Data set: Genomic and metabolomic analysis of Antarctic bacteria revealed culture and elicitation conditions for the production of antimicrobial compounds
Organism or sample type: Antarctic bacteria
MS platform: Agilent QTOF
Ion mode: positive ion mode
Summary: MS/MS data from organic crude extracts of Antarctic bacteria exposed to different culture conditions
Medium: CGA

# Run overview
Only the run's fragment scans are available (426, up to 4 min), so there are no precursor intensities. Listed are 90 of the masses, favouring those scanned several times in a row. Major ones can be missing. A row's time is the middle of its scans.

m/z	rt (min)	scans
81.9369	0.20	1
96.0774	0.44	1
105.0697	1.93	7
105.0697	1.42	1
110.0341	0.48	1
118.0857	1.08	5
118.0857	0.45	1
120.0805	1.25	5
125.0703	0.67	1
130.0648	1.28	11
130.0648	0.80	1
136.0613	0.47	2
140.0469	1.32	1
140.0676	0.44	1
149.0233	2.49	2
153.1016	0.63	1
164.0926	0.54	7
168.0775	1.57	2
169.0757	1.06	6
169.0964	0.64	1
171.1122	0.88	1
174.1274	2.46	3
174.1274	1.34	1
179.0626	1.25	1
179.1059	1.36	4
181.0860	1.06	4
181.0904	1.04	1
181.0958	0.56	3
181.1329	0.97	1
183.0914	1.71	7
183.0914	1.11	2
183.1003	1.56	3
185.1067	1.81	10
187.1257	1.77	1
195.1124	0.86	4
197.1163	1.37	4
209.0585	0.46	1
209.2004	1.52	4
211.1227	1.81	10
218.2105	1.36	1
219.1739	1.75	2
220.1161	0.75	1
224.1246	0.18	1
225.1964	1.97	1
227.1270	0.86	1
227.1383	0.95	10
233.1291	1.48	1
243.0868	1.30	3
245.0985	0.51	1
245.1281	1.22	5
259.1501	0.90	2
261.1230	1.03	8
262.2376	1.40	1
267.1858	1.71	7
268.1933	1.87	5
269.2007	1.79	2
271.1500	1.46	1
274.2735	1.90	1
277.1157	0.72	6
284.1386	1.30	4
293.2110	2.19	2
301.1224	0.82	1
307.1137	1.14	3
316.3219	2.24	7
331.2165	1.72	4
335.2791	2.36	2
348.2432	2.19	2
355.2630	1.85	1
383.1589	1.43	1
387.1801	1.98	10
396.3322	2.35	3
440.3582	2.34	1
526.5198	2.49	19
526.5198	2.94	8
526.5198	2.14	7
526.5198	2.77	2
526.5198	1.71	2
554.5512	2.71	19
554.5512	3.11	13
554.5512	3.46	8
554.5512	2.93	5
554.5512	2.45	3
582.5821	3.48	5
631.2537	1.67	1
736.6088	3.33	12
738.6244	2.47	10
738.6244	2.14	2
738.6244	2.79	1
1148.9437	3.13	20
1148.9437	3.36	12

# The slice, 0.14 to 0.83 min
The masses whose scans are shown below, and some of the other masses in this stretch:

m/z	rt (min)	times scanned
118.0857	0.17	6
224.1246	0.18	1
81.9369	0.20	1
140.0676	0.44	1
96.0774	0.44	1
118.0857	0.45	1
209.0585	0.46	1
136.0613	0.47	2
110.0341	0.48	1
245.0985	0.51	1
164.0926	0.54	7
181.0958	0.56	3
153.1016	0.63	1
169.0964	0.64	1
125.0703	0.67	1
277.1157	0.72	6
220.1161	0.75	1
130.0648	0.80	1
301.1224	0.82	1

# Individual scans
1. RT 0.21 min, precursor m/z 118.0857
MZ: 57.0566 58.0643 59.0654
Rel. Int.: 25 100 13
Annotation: The ion is C5H12NO2+. Confidence 1.00.
Fragment ions:
  58.0643 = C3H8N+ loss of C2H4O2

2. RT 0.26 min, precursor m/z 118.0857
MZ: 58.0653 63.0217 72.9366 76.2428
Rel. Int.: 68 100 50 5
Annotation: The ion is C5H12NO2+.

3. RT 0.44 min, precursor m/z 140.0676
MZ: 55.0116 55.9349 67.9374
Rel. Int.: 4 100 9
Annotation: The ion is C5H11NNaO2+. This ion alone may not settle the call. Much of the strong signal is not assigned to this ion.

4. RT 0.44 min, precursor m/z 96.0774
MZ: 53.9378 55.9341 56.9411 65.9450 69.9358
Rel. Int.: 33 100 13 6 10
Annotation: Reads as inorganic or metal-containing ion. Confidence 0.80.

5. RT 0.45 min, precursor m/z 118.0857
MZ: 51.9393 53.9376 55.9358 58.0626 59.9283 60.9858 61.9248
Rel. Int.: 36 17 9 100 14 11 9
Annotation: The ion is C5H12NO2+. A better scan would help confirm this. Much of the strong signal is not assigned to this ion.

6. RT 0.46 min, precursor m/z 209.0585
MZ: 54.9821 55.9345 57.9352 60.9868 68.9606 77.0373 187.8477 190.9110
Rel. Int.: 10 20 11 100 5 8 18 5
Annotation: Formula candidates: C6H13N2O4S+, score 0.13. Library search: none.

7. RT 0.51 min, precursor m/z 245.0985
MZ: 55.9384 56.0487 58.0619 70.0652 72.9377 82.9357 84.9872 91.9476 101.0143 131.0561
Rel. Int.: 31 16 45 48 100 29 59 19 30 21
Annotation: Fragments with one fitting formula: 70.0652 C4H8N+, 56.0487 C3H6N+. Possible markers: 70.0652 (proline immonium). No confident formula. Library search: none.

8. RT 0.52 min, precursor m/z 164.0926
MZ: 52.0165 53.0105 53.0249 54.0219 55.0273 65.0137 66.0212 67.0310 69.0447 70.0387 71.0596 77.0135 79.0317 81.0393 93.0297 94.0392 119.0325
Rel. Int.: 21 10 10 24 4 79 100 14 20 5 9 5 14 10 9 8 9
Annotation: [M+H]+ of C7H9N5, probably 6-dimethylaminopurine, CN(C)c1ncnc2nc[nH]c12. Confidence 0.86.
Possible structures for C7H9N5 [M+H]+ (probability):
  6-dimethylaminopurine, CN(C)c1ncnc2nc[nH]c12, p=0.86
  other, p=0.14
Fragment ions:
  94.0392 = C4H4N3+ loss of C3H6N2
  77.0135 = C4HN2+ loss of C3H9N3
  71.0596 = C3H7N2+ loss of C4H3N3
  69.0447 = C3H5N2+ loss of C4H5N3
  65.0137 = C3HN2+ loss of C4H9N3
  52.0165 = C3H2N+

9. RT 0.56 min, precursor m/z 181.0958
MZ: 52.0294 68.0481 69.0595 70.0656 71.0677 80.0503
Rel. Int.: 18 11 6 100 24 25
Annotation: The ion is C9H13N2O2+. Confidence 0.99.
Fragment ions:
  80.0503 = C5H6N+
  70.0656 = C4H8N+
  68.0481 = C4H6N+

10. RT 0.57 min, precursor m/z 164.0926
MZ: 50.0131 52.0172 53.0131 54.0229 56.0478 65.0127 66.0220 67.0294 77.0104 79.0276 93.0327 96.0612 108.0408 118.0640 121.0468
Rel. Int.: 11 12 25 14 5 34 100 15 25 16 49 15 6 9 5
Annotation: Ion C7H10N5+, likely [M+H]+ of C7H9N5; structure open. Confidence 0.89.
Possible structures for C7H9N5 [M+H]+ (probability):
  6-dimethylaminopurine, CN(C)c1ncnc2nc[nH]c12, p=0.11
  other, p=0.89
Fragment ions:
  79.0276 = C4H3N2+ loss of C3H7N3
  67.0294 = C3H3N2+ loss of C4H7N3
  65.0127 = C3HN2+ loss of C4H9N3
  56.0478 = C3H6N+
  53.0131 = C2HN2+
  52.0172 = C3H2N+

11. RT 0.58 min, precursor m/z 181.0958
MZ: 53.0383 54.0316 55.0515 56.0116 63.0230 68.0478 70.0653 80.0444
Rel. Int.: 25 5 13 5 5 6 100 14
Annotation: The ion is C9H13N2O2+. Confidence 1.00.
Fragment ions:
  70.0653 = C4H8N+
  68.0478 = C4H6N+
  63.0230 = C5H3+
  56.0116 = C2H2NO+
  53.0383 = C4H5+

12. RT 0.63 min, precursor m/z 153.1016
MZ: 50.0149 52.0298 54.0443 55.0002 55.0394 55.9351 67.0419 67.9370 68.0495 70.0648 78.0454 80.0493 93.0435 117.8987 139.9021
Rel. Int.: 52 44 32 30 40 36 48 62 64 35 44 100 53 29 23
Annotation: Ion C8H13N2O+, likely [M+H]+ of C8H12N2O; structure open. Confidence 0.74.
Possible structures for C8H12N2O [M+H]+ (probability):
  N-[1-(1H-pyrrol-2-yl)butylidene]hydroxylamine, CCCC(=NO)c1ccc[nH]1, p=0.08
  CN(C)C=Cc1ccc(N)o1 (in silico), p=0.03
  other, p=0.89
Fragment ions:
  93.0435 = C5H5N2+ loss of C3H8O
  80.0493 = C5H6N+ loss of C3H7NO
  70.0648 = C4H8N+ loss of C4H5NO
  68.0495 = C4H6N+ loss of C4H7NO

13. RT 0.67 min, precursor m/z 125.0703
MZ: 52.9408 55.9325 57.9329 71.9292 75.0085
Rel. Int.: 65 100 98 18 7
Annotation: Best ion formula, uncertain: C6H9N2O+. Much of the strong signal is not assigned to this ion.

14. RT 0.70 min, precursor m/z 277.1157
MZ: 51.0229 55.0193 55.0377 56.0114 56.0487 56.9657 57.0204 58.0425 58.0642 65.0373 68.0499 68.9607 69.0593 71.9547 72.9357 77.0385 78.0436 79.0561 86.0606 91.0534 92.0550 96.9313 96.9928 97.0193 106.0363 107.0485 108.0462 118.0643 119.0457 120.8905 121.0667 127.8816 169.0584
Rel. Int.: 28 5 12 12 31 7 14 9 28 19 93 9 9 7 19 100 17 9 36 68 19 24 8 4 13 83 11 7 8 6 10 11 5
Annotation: Tentatively cyclo(3-Hydroxy-Pro-Tyr), O=C1NC(Cc2ccc(O)cc2)C(=O)N2CC(O)CC12 or a related isomer (C14H16N2O4, [M+H]+). Confidence 0.60. Class: Carboxylic acids and derivatives.
Fragment ions:
  119.0457 = C3H7N2O3+
  118.0643 = C8H8N+
  107.0485 = C7H7O+
  96.9928 = C4HO3+
  91.0534 = C7H7+
  86.0606 = C4H8NO+
  77.0385 = C6H5+
  68.0499 = C4H6N+
  65.0373 = C5H5+
  58.0642 = C3H8N+
  56.0487 = C3H6N+
  56.0114 = C2H2NO+
  51.0229 = C4H3+

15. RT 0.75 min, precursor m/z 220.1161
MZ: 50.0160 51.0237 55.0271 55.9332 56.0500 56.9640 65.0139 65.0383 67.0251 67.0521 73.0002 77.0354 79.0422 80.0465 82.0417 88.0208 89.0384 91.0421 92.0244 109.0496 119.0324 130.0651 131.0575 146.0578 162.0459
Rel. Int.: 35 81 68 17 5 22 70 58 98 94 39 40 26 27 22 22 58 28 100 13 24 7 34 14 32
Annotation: Fragments with one fitting formula: 130.0651 C9H8N+, 89.0384 C7H5+, 56.0500 C3H6N+, 51.0237 C4H3+. No confident formula. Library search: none.

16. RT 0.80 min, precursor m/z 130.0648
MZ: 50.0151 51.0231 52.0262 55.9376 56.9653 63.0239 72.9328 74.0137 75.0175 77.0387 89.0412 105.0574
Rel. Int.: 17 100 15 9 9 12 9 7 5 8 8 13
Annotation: [M+H]+ of C9H7N, probably Quinoline, c1ccc2ncccc2c1. Confidence 0.71.
Possible structures for C9H7N [M+H]+ (probability):
  Quinoline, c1ccc2ncccc2c1, p=0.71
  Isoquinoline, c1ccc2cnccc2c1, p=0.06
  other, p=0.23
Fragment ions:
  77.0387 = C6H5+ phenyl
  63.0239 = C5H3+ loss of C4H5N
  51.0231 = C4H3+ loss of C5H5N

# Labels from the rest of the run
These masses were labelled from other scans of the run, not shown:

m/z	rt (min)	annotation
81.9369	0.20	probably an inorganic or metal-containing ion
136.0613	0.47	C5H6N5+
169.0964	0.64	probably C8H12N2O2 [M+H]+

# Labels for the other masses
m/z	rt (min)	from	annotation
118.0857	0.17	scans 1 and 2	C5H12NO2+
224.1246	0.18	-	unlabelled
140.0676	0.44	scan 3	probably C5H11NNaO2+ (the spectrum may be mixed)
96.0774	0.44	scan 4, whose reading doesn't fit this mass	unlabelled
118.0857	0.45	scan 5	probably C5H12NO2+ (the spectrum may be mixed)
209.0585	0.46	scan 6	unlabelled
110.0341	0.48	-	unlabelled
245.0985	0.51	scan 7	unlabelled
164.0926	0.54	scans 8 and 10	likely 6-dimethylaminopurine, C7H9N5 [M+H]+
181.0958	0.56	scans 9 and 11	C9H13N2O2+
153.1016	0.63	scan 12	probably C8H12N2O [M+H]+
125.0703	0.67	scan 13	tentatively C6H9N2O+ (the spectrum may be mixed)
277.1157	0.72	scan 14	tentatively cyclo(3-Hydroxy-Pro-Tyr) or an isomer, C14H16N2O4 [M+H]+
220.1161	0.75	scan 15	unlabelled
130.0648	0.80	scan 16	likely Quinoline, C9H7N [M+H]+
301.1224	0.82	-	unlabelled